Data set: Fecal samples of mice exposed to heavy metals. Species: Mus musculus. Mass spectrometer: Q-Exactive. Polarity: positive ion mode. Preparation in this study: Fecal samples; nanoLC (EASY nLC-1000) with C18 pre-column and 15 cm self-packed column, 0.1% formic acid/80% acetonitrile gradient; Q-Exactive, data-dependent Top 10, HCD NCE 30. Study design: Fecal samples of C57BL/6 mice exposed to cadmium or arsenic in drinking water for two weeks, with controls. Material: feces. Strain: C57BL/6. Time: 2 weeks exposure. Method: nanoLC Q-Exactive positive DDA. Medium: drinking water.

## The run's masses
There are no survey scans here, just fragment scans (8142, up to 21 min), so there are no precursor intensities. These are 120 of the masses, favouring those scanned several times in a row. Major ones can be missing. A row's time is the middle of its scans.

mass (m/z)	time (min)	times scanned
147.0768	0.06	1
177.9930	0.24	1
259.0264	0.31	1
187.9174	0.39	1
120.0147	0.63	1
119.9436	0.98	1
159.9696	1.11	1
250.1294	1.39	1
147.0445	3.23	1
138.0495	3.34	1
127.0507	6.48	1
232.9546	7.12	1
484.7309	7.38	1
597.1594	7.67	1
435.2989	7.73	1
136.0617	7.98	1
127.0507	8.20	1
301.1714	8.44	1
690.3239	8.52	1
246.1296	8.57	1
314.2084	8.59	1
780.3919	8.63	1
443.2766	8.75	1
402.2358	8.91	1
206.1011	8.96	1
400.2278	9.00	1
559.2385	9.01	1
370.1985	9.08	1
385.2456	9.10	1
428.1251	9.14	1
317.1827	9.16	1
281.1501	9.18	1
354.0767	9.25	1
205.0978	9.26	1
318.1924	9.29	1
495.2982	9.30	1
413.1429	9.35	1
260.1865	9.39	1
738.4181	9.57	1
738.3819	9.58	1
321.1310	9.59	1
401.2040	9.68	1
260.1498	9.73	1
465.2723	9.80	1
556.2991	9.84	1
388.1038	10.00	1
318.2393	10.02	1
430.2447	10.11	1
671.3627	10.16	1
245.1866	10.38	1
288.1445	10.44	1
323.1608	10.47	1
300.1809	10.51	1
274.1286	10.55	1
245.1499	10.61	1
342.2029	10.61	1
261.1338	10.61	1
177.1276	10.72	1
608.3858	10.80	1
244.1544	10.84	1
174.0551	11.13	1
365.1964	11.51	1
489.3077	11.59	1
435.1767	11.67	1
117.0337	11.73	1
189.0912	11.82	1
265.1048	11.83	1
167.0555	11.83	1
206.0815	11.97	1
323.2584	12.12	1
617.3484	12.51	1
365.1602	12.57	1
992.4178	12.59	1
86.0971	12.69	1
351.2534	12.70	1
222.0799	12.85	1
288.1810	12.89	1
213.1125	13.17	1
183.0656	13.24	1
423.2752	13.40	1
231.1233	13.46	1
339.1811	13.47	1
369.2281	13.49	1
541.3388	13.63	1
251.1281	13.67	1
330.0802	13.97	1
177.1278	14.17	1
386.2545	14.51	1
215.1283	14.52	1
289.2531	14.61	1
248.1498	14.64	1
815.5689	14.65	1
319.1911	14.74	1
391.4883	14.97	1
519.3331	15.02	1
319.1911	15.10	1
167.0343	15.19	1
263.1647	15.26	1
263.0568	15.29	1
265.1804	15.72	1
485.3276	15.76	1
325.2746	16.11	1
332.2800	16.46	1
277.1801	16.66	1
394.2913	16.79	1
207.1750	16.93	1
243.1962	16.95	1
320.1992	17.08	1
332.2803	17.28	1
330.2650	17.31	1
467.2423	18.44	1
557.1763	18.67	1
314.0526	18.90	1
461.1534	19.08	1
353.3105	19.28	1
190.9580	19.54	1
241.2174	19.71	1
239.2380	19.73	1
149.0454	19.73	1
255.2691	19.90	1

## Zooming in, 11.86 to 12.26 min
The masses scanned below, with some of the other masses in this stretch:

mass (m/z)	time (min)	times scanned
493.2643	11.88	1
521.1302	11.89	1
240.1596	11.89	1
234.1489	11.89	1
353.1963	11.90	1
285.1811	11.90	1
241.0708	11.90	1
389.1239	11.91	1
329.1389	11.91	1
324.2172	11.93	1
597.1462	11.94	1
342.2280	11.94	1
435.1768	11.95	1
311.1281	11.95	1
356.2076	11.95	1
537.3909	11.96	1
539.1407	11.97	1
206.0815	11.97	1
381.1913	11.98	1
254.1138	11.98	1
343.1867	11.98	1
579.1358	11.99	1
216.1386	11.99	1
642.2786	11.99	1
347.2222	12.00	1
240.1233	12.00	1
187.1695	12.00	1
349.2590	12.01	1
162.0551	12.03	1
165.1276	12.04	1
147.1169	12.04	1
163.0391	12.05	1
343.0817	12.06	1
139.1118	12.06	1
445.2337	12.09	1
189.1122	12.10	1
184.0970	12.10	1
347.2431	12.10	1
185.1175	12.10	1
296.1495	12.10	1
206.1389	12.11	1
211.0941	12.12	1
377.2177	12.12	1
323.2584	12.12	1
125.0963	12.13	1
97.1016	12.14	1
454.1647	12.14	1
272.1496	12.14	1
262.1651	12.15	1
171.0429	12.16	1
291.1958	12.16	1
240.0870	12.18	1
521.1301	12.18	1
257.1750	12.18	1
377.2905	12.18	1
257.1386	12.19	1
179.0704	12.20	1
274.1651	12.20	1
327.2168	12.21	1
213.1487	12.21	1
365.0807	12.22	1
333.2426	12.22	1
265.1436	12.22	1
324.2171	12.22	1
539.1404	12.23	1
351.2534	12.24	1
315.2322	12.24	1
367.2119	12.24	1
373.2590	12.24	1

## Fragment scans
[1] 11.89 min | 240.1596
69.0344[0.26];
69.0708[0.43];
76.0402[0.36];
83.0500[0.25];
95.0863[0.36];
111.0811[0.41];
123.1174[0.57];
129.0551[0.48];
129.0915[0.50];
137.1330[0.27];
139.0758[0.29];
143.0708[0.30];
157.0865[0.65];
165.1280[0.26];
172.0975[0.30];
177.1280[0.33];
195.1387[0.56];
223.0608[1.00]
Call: C13H22NO3+; most likely C13H21NO3 as [M+H]+. No structure assigned. Likely class: Carboxylic acids and derivatives.
Annotated peaks:
69.0344: C4H5O+
69.0708: C5H9+
76.0402: C2H6NO2+
83.0500: C5H7O+
95.0863: C7H11+
111.0811: C7H11O+
123.1174: C9H15+
129.0551: C6H9O3+
129.0915: C7H13O2+
137.1330: C10H17+
139.0758: C8H11O2+
143.0708: C7H11O3+
157.0865: C8H13O3+
165.1280: C11H17O+
172.0975: C8H14NO3+
177.1280: C12H17O+
195.1387: C12H19O2+

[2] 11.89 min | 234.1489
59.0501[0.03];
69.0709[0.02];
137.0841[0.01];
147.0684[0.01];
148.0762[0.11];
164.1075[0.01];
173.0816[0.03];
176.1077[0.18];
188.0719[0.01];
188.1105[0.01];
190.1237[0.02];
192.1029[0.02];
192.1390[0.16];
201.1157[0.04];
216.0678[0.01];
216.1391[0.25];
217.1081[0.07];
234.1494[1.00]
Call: Composition C14H20NO2+; not identified further.
Annotated peaks:
59.0501: C3H7O+
69.0709: C5H9+
148.0762: C9H10NO+
164.1075: C10H14NO+
176.1077: C11H14NO+
190.1237: C12H16NO+
192.1029: C11H14NO2+
192.1390: C12H18NO+
201.1157: C13H15NO+•
216.1391: C14H18NO+
234.1494: C14H20NO2+ precursor

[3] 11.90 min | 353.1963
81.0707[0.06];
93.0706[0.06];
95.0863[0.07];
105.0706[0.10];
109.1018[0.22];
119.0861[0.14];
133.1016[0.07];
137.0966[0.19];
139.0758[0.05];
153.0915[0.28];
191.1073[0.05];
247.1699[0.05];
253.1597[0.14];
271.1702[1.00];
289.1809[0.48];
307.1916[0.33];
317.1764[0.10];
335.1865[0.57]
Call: Composition C19H29O6+; not identified further.
Annotated peaks:
81.0707: C6H9+
93.0706: C7H9+
95.0863: C7H11+
105.0706: C8H9+
109.1018: C8H13+
119.0861: C9H11+
133.1016: C10H13+
137.0966: C9H13O+
139.0758: C8H11O2+
153.0915: C9H13O2+
191.1073: C12H15O2+
247.1699: C16H23O2+
253.1597: C18H21O+
271.1702: C18H23O2+
289.1809: C18H25O3+
307.1916: C18H27O4+
317.1764: C19H25O4+
335.1865: C19H27O5+

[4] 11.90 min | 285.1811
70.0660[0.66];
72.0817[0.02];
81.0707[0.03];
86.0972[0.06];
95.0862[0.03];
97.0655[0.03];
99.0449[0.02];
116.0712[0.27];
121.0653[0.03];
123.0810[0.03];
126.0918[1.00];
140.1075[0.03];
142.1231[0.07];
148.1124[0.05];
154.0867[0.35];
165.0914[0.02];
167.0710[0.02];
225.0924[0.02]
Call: C14H25N2O4+; most likely C14H24N2O4 as [M+H]+. No structure assigned. Likely class: Carboxylic acids and derivatives.
Possible structures for C14H24N2O4 [M+H]+ (probability):
0.09 CCC(=O)NC(C(=O)N1CCCC1C(=O)O)C(C)CC (in silico)
0.04 CCC(=O)NC(CC(C)C)C(=O)N1CCCC1C(=O)O (in silico)
0.87 none of these
Annotated peaks:
70.0660: C4H8N+
86.0972: C5H12N+
116.0712: C5H10NO2+
126.0918: C7H12NO+
142.1231: C8H16NO+
148.1124: C10H14N+
154.0867: C8H12NO2+

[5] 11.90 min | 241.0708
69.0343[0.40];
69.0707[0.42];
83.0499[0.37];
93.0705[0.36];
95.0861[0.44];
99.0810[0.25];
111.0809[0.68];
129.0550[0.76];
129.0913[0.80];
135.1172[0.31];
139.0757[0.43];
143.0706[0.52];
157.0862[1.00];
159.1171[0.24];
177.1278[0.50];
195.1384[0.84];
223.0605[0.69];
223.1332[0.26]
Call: C11H13O6+; most likely C11H12O6 as [M+H]+. No structure assigned.
Annotated peaks:
69.0343: C4H5O+
69.0707: C5H9+
83.0499: C5H7O+
93.0705: C7H9+
95.0861: C7H11+
111.0809: C7H11O+
129.0550: C6H9O3+
139.0757: C8H11O2+
143.0706: C7H11O3+
157.0862: C8H13O3+
223.0605: C11H11O5+

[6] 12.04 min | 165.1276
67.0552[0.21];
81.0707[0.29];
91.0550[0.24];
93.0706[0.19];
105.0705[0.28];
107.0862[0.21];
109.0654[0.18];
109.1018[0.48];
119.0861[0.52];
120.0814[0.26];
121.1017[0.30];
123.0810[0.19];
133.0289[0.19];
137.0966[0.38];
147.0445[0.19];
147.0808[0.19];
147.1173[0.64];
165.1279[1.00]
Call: Level 4: C11H17O+.
Annotated peaks:
67.0552: C5H7+
81.0707: C6H9+
91.0550: C7H7+
93.0706: C7H9+
105.0705: C8H9+
107.0862: C8H11+
109.0654: C7H9O+
109.1018: C8H13+
119.0861: C9H11+
121.1017: C9H13+
123.0810: C8H11O+
137.0966: C9H13O+
147.1173: C11H15+
165.1279: C11H17O+ precursor

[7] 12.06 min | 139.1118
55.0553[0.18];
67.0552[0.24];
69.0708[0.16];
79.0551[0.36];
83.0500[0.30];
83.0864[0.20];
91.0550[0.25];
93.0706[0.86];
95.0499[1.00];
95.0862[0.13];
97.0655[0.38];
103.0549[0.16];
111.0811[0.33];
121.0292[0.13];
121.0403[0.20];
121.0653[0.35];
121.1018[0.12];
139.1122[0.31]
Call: Composition C9H15O+; not identified further.
Annotated peaks:
55.0553: C4H7+
67.0552: C5H7+
69.0708: C5H9+
79.0551: C6H7+
83.0500: C5H7O+
83.0864: C6H11+
91.0550: C7H7+
93.0706: C7H9+
95.0499: C6H7O+
95.0862: C7H11+
97.0655: C6H9O+
111.0811: C7H11O+
121.1018: C9H13+
139.1122: C9H15O+ precursor

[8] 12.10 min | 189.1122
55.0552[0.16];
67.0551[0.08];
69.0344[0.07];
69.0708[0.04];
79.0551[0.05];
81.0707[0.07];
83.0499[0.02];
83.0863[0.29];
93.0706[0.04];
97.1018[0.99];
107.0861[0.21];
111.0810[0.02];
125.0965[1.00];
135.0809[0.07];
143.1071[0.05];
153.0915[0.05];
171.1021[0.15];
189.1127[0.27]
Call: [M+H]+ of Azelaic acid (C9H16O4); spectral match. O=C(O)CCCCCCCC(=O)O In shorthand, FA 9:1;O2. Compound class: Fatty Acyls.
Annotated peaks:
55.0552: C4H7+
67.0551: C5H7+
69.0344: C4H5O+
69.0708: C5H9+
79.0551: C6H7+
81.0707: C6H9+
83.0499: C5H7O+
83.0863: C6H11+
93.0706: C7H9+
97.1018: C7H13+
107.0861: C8H11+
111.0810: C7H11O+
125.0965: C8H13O+
135.0809: C9H11O+
143.1071: C8H15O2+
153.0915: C9H13O2+
171.1021: C9H15O3+
189.1127: C9H17O4+ precursor

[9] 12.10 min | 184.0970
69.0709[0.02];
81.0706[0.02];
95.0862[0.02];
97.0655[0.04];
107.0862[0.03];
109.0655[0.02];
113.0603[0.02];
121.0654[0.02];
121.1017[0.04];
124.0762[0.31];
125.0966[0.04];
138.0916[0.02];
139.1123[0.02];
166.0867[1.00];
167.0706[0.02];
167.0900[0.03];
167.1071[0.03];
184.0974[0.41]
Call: Composition C9H14NO3+; not identified further.
Annotated peaks:
124.0762: C7H10NO+
166.0867: C9H12NO2+
184.0974: C9H14NO3+ precursor

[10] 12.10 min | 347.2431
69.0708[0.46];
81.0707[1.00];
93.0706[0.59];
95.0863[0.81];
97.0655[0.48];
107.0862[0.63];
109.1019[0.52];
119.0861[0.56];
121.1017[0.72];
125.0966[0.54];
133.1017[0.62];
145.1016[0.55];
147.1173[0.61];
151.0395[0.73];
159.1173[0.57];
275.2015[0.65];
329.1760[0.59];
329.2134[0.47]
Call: C18H35O6+; most likely C18H34O6 as [M+H]+. No structure assigned.
Annotated peaks:
69.0708: C5H9+
81.0707: C6H9+
93.0706: C7H9+
95.0863: C7H11+
97.0655: C6H9O+
107.0862: C8H11+
109.1019: C8H13+
119.0861: C9H11+
121.1017: C9H13+
125.0966: C8H13O+
133.1017: C10H13+
145.1016: C11H13+
147.1173: C11H15+
151.0395: C8H7O3+
159.1173: C12H15+
275.2015: C18H27O2+

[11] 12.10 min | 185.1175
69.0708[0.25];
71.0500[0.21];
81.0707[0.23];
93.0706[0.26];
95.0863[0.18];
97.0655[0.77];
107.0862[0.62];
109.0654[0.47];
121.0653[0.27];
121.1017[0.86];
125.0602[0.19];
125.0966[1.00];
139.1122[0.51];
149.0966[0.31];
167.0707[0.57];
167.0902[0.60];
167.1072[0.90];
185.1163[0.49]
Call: C10H17O3+; most likely C10H16O3 as [M+H]+. No structure assigned.
Annotated peaks:
69.0708: C5H9+
71.0500: C4H7O+
81.0707: C6H9+
93.0706: C7H9+
95.0863: C7H11+
97.0655: C6H9O+
107.0862: C8H11+
109.0654: C7H9O+
121.0653: C8H9O+
121.1017: C9H13+
125.0602: C7H9O2+
125.0966: C8H13O+
139.1122: C9H15O+
149.0966: C10H13O+
167.1072: C10H15O2+
185.1163: C10H17O3+ precursor

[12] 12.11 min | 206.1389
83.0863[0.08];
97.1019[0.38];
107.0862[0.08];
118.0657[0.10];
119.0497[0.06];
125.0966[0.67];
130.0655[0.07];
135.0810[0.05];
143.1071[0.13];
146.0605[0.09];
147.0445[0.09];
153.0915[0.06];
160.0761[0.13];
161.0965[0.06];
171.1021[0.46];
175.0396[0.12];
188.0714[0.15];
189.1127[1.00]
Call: Comes out with scan 8, and the two masses fit one molecule, C9H16O4, as [M+H]+ there and [M+NH4]+ here. The ion is then C9H20NO4+.
Possible structures for C9H16O4 [M+NH4]+ (probability):
0.28 Azelaic acid, O=C(O)CCCCCCCC(=O)O
0.72 none of these
Annotated peaks:
83.0863: C6H11+
97.1019: C7H13+
107.0862: C8H11+
125.0966: C8H13O+
135.0810: C9H11O+
143.1071: C8H15O2+
153.0915: C9H13O2+
171.1021: C9H15O3+
189.1127: C9H17O4+

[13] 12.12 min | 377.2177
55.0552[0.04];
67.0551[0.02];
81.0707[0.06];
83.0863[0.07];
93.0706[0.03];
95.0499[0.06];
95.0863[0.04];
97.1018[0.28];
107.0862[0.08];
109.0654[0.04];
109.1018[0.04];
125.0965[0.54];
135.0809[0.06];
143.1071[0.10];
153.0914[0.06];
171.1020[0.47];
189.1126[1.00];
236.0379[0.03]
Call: Comes out with scan 8, and together they fit one molecule, C9H16O4, as [M+H]+ there and [2M+H]+ here. That would make the ion C18H33O8+.
Annotated peaks:
55.0552: C4H7+
81.0707: C6H9+
83.0863: C6H11+
95.0499: C6H7O+
97.1018: C7H13+
107.0862: C8H11+
125.0965: C8H13O+
135.0809: C9H11O+
143.1071: C8H15O2+
153.0914: C9H13O2+
171.1020: C9H15O3+
189.1126: C9H17O4+

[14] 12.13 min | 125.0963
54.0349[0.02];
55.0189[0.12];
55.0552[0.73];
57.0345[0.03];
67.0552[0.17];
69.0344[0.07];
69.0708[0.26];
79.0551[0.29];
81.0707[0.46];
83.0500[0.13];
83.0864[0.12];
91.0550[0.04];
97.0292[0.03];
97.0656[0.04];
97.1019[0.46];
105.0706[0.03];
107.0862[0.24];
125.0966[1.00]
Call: Composition C8H13O+; not identified further.
Annotated peaks:
55.0189: C3H3O+
55.0552: C4H7+
57.0345: C3H5O+
67.0552: C5H7+
69.0344: C4H5O+
69.0708: C5H9+
79.0551: C6H7+
81.0707: C6H9+
83.0500: C5H7O+
83.0864: C6H11+
91.0550: C7H7+
97.0656: C6H9O+
97.1019: C7H13+
107.0862: C8H11+
125.0966: C8H13O+ precursor

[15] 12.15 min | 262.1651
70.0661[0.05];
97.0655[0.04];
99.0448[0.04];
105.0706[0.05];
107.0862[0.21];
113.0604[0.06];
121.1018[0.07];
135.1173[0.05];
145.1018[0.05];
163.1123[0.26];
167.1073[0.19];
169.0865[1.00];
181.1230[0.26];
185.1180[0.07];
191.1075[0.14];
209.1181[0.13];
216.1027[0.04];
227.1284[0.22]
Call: C12H24NO5+; most likely C12H20O5 as [M+NH4]+. No structure assigned.
Annotated peaks:
97.0655: C6H9O+
99.0448: C5H7O2+
105.0706: C8H9+
107.0862: C8H11+
113.0604: C6H9O2+
121.1018: C9H13+
135.1173: C10H15+
145.1018: C11H13+
163.1123: C11H15O+
167.1073: C10H15O2+
169.0865: C9H13O3+
181.1230: C11H17O2+
185.1180: C10H17O3+
191.1075: C12H15O2+
209.1181: C12H17O3+
227.1284: C12H19O4+

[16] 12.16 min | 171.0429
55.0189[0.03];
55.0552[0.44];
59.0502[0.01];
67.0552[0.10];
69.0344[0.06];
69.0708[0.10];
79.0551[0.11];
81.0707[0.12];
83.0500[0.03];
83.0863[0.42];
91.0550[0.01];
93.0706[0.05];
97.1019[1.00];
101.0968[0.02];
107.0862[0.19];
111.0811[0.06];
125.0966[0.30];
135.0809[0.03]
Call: Low-mass fragments fit 79.0551 C6H7+, 69.0344 C4H5O+, 67.0552 C5H7+.

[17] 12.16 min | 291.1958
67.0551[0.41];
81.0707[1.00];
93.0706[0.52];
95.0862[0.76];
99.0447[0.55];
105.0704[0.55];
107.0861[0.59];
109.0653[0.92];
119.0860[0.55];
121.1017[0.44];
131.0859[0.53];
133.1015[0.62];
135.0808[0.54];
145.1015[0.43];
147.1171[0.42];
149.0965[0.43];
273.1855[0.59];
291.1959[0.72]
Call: Composition C18H27O3+; not identified further.
Annotated peaks:
67.0551: C5H7+
81.0707: C6H9+
93.0706: C7H9+
95.0862: C7H11+
99.0447: C5H7O2+
105.0704: C8H9+
107.0861: C8H11+
109.0653: C7H9O+
119.0860: C9H11+
121.1017: C9H13+
131.0859: C10H11+
133.1015: C10H13+
135.0808: C9H11O+
145.1015: C11H13+
147.1171: C11H15+
149.0965: C10H13O+
273.1855: C18H25O2+
291.1959: C18H27O3+ precursor

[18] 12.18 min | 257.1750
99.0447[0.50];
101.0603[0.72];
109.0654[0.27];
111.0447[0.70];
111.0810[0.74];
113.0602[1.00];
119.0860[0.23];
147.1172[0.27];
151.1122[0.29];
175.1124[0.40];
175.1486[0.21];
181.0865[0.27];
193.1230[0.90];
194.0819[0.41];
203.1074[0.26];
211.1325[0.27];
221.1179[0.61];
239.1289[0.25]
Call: Composition C14H25O4+; not identified further. Another ion of the same compound would help confirm this.
Annotated peaks:
99.0447: C5H7O2+
101.0603: C5H9O2+
109.0654: C7H9O+
111.0447: C6H7O2+
111.0810: C7H11O+
113.0602: C6H9O2+
119.0860: C9H11+
147.1172: C11H15+
151.1122: C10H15O+
175.1124: C12H15O+
175.1486: C13H19+
193.1230: C12H17O2+

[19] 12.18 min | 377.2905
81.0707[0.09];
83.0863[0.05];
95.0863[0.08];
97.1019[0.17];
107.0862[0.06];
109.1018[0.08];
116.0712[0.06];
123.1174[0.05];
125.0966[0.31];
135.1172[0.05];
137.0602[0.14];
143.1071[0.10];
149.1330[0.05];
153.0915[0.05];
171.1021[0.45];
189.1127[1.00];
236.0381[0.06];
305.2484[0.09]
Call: Ion formula probably C20H41O6+. Another ion of the same compound would help confirm this.
Annotated peaks:
81.0707: C6H9+
83.0863: C6H11+
95.0863: C7H11+
97.1019: C7H13+
107.0862: C8H11+
109.1018: C8H13+
123.1174: C9H15+
125.0966: C8H13O+
135.1172: C10H15+
137.0602: C8H9O2+
143.1071: C8H15O2+
149.1330: C11H17+
153.0915: C9H13O2+
171.1021: C9H15O3+
189.1127: C9H17O4+
305.2484: C20H33O2+

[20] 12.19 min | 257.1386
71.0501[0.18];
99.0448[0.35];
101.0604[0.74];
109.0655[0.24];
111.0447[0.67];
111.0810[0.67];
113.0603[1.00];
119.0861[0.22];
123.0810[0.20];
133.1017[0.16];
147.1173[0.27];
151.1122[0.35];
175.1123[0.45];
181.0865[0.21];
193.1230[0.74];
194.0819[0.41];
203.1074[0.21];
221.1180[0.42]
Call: C13H21O5+; most likely C13H20O5 as [M+H]+. No structure assigned.
Possible structures for C13H20O5 [M+H]+ (probability):
0.10 CC1CC(C)(C2OC(=O)C(C)C(O)C2C)OC1=O
0.90 none of these
Annotated peaks:
71.0501: C4H7O+
99.0448: C5H7O2+
101.0604: C5H9O2+
109.0655: C7H9O+
111.0447: C6H7O2+
111.0810: C7H11O+
113.0603: C6H9O2+
119.0861: C9H11+
123.0810: C8H11O+
133.1017: C10H13+
147.1173: C11H15+
151.1122: C10H15O+
175.1123: C12H15O+
181.0865: C10H13O3+
193.1230: C12H17O2+
203.1074: C13H15O2+
221.1180: C13H17O3+

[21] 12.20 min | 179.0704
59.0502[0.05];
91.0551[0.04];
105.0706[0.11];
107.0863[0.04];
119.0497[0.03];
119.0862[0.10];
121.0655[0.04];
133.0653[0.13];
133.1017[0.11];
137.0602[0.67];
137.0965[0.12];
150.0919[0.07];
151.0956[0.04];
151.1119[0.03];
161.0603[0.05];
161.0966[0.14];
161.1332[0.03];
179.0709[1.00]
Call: Composition C10H11O3+; not identified further.
Annotated peaks:
59.0502: C3H7O+
91.0551: C7H7+
105.0706: C8H9+
107.0863: C8H11+
119.0497: C8H7O+
121.0655: C8H9O+
133.0653: C9H9O+
137.0602: C8H9O2+
161.0603: C10H9O2+
179.0709: C10H11O3+ precursor

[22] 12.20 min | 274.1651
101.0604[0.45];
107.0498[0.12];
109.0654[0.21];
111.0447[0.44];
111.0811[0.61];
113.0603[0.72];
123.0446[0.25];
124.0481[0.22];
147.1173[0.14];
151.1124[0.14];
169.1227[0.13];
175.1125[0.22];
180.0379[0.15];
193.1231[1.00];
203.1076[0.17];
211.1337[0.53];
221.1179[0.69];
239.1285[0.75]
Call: Comes out with scan 20, and together they fit one molecule, C13H20O5, as [M+H]+ there and [M+NH4]+ here. The ion is then C13H24NO5+.
Annotated peaks:
101.0604: C5H9O2+
107.0498: C7H7O+
109.0654: C7H9O+
111.0447: C6H7O2+
111.0811: C7H11O+
113.0603: C6H9O2+
123.0446: C7H7O2+
147.1173: C11H15+
151.1124: C10H15O+
169.1227: C10H17O2+
175.1125: C12H15O+
193.1231: C12H17O2+
203.1076: C13H15O2+
211.1337: C12H19O3+
221.1179: C13H17O3+
239.1285: C13H19O4+

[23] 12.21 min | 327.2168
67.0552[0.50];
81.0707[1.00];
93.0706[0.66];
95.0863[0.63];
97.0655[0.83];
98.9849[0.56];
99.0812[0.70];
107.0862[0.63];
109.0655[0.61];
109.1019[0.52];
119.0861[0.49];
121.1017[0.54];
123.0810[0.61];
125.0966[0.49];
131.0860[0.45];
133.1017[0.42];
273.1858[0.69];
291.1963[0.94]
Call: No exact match. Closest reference: FA 18:2;O3 ([M+H-H2O]+ 311.2217), shifted by +15.9949 (+O). Ion formula C18H31O5+. The formula is firmer than the structure.
Annotated peaks:
67.0552: C5H7+
81.0707: C6H9+
93.0706: C7H9+
95.0863: C7H11+
97.0655: C6H9O+
99.0812: C6H11O+
107.0862: C8H11+
109.0655: C7H9O+
109.1019: C8H13+
119.0861: C9H11+
121.1017: C9H13+
123.0810: C8H11O+
125.0966: C8H13O+
131.0860: C10H11+
133.1017: C10H13+
273.1858: C18H25O2+
291.1963: C18H27O3+

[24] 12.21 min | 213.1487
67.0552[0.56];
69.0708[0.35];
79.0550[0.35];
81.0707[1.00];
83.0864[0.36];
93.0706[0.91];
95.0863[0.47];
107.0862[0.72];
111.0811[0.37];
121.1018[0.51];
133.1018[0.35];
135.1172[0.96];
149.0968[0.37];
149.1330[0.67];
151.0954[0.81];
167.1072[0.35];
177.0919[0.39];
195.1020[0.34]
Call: Composition C12H21O3+; not identified further.
Annotated peaks:
67.0552: C5H7+
69.0708: C5H9+
79.0550: C6H7+
81.0707: C6H9+
83.0864: C6H11+
93.0706: C7H9+
95.0863: C7H11+
107.0862: C8H11+
111.0811: C7H11O+
121.1018: C9H13+
133.1018: C10H13+
135.1172: C10H15+
149.0968: C10H13O+
149.1330: C11H17+
167.1072: C10H15O2+

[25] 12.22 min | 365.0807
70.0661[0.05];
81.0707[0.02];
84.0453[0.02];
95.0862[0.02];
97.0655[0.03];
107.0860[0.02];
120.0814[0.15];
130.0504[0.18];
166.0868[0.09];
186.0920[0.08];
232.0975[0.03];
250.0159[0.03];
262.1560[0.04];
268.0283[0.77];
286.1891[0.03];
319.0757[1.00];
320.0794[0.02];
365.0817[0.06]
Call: Ion formula probably C16H17N2O6S+. Another ion of the same compound would help confirm this.
Annotated peaks:
70.0661: C4H8N+
120.0814: C8H10N+
130.0504: C5H8NO3+
166.0868: C9H12NO2+
186.0920: C12H12NO+
268.0283: C11H10NO5S+
319.0757: C15H15N2O4S+
365.0817: C16H17N2O6S+ precursor

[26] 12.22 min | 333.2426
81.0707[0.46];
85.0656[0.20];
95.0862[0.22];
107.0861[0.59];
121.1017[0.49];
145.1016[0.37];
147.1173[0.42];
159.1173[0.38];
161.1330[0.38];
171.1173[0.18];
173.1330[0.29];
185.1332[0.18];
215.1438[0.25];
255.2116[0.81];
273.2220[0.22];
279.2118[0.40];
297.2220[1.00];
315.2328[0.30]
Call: C21H33O3+; most likely C21H32O3 as [M+H]+. No structure assigned.
Possible structures for C21H32O3 [M+H]+ (probability):
0.24 Alfaxalone, CC(=O)C1CCC2C3CCC4CC(O)CCC4(C)C3C(=O)CC12C
0.06 CC(=O)C1CCC2C3CCC4CCC(O)CC4(C)C3C(=O)CC12C
0.05 CC(=O)C1CCC2C3CCC4CCCC(O)C4(C)C3C(=O)CC12C
0.05 CC(=O)C1CCC2C3CCC4CC(O)C(=O)CC4(C)C3CCC12C
0.03 CC(=O)C1CCC2(C)C(CCC3C4CCC(=O)OC4(C)CCC32)C1 (in silico)
0.57 none of these
Annotated peaks:
81.0707: C6H9+
85.0656: C5H9O+
95.0862: C7H11+
107.0861: C8H11+
121.1017: C9H13+
145.1016: C11H13+
147.1173: C11H15+
159.1173: C12H15+
161.1330: C12H17+
171.1173: C13H15+
173.1330: C13H17+
185.1332: C14H17+
215.1438: C15H19O+
255.2116: C19H27+
273.2220: C19H29O+
279.2118: C21H27+
297.2220: C21H29O+
315.2328: C21H31O2+

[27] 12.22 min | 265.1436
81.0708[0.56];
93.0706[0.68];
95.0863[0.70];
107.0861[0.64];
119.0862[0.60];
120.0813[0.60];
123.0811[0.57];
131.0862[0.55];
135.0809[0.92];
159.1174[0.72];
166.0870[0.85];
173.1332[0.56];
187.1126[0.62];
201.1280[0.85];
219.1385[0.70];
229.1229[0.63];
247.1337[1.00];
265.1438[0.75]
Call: Level 4: C15H21O4+.
Annotated peaks:
81.0708: C6H9+
93.0706: C7H9+
95.0863: C7H11+
107.0861: C8H11+
119.0862: C9H11+
123.0811: C8H11O+
131.0862: C10H11+
135.0809: C9H11O+
159.1174: C12H15+
173.1332: C13H17+
187.1126: C13H15O+
201.1280: C14H17O+
219.1385: C14H19O2+
229.1229: C15H17O2+
247.1337: C15H19O3+
265.1438: C15H21O4+ precursor

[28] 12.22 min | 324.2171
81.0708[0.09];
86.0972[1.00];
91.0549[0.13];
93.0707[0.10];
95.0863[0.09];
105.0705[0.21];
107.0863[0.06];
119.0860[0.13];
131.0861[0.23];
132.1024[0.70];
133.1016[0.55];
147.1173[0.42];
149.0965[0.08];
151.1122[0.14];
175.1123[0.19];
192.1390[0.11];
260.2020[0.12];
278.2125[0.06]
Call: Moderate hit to JA-L-Ile, CCC=CCC1C(=O)CCC1CC(=O)NC(C(=O)O)C(C)CC; C18H29NO4 as [M+H]+. The formula is firmer than the structure. Belongs to Organic acids and derivatives > Carboxylic acids and derivatives.
Annotated peaks:
81.0708: C6H9+
86.0972: C5H12N+
91.0549: C7H7+
93.0707: C7H9+
95.0863: C7H11+
105.0705: C8H9+
107.0863: C8H11+
119.0860: C9H11+
131.0861: C10H11+
132.1024: C6H14NO2+
133.1016: C10H13+
147.1173: C11H15+
149.0965: C10H13O+
151.1122: C10H15O+
175.1123: C12H15O+
260.2020: C17H26NO+
278.2125: C17H28NO2+

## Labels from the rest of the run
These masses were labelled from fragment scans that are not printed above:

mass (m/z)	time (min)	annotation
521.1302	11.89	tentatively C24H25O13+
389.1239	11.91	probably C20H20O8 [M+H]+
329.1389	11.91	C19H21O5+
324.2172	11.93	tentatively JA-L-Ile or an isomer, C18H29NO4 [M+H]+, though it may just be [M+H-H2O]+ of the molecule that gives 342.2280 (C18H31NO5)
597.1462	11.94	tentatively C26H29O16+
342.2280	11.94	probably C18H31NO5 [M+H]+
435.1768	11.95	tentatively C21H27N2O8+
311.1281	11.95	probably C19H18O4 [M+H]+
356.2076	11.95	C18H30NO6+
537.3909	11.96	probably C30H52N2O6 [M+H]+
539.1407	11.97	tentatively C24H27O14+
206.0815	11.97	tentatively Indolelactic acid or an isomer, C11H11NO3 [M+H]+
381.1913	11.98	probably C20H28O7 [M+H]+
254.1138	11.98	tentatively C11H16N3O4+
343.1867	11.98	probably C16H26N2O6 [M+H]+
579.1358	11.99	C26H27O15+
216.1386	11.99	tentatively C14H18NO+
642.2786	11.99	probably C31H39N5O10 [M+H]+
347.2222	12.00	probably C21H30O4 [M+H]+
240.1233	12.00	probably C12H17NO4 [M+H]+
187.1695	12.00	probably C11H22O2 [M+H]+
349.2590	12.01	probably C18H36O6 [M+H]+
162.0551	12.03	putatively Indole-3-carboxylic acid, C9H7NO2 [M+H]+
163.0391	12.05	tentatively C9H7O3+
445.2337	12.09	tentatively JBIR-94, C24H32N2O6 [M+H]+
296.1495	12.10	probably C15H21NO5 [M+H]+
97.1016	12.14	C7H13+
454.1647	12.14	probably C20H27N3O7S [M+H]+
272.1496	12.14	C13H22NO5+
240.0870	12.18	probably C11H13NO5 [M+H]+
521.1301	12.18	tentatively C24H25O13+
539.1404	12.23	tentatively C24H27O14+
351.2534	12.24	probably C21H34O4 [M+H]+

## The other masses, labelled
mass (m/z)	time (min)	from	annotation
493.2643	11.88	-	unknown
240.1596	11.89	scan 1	probably C13H21NO3 [M+H]+
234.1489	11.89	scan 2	C14H20NO2+
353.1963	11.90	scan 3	C19H29O6+
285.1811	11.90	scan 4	probably C14H24N2O4 [M+H]+
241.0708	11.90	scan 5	probably C11H12O6 [M+H]+
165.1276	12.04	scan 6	C11H17O+
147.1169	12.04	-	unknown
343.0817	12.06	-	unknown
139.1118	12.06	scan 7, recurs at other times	C9H15O+ (perhaps background, or a peak's tail)
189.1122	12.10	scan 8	putatively Azelaic acid, C9H16O4 [M+H]+
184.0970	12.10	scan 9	C9H14NO3+
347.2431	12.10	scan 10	probably C18H34O6 [M+H]+
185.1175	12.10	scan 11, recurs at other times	probably C10H16O3 [M+H]+ (perhaps background, or a peak's tail)
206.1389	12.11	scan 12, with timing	probably [M+NH4]+ of the molecule that gives 189.1122 (putatively Azelaic acid)
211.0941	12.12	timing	probably [M+Na]+ of the molecule that gives 189.1122 (putatively Azelaic acid)
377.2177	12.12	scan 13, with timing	probably [2M+H]+ of the molecule that gives 189.1122 (putatively Azelaic acid)
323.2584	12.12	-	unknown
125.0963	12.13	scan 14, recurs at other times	C8H13O+ (perhaps background, or a peak's tail)
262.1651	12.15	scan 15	probably C12H20O5 [M+NH4]+
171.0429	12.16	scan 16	unknown
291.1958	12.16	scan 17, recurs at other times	C18H27O3+ (perhaps background, or a peak's tail)
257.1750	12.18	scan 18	probably C14H25O4+
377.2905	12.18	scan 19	tentatively C20H41O6+
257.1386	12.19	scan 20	probably C13H20O5 [M+H]+
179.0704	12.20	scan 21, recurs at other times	C10H11O3+ (perhaps background, or a peak's tail)
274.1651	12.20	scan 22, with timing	probably [M+NH4]+ of the molecule that gives 257.1386 (C13H20O5)
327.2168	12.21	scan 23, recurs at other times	C18H31O5+ (perhaps background, or a peak's tail)
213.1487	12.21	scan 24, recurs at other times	C12H21O3+ (perhaps background, or a peak's tail)
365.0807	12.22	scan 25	tentatively C16H17N2O6S+
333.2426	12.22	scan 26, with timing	probably [M+H-H2O]+ of the molecule that gives 351.2534 (C21H34O4)
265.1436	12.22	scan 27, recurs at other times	C15H21O4+ (perhaps background, or a peak's tail)
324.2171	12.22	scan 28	tentatively JA-L-Ile or an isomer, C18H29NO4 [M+H]+
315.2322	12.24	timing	probably [M+H-2H2O]+ of the molecule that gives 351.2534 (C21H34O4)
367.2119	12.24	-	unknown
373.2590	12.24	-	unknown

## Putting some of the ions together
- At 12.10 min, 4 masses probably come from one molecule, putatively Azelaic acid (C9H16O4): 189.1122 [M+H]+, 211.0941 [M+Na]+, 206.1389 [M+NH4]+ and 377.2177 [2M+H]+.
- At 12.19 min, 2 masses probably come from one molecule, C13H20O5: 257.1386 [M+H]+ and 274.1651 [M+NH4]+.
- At 12.24 min, 3 masses probably come from one molecule, C21H34O4: 351.2534 [M+H]+, 333.2426 [M+H-H2O]+ and 315.2322 [M+H-2H2O]+.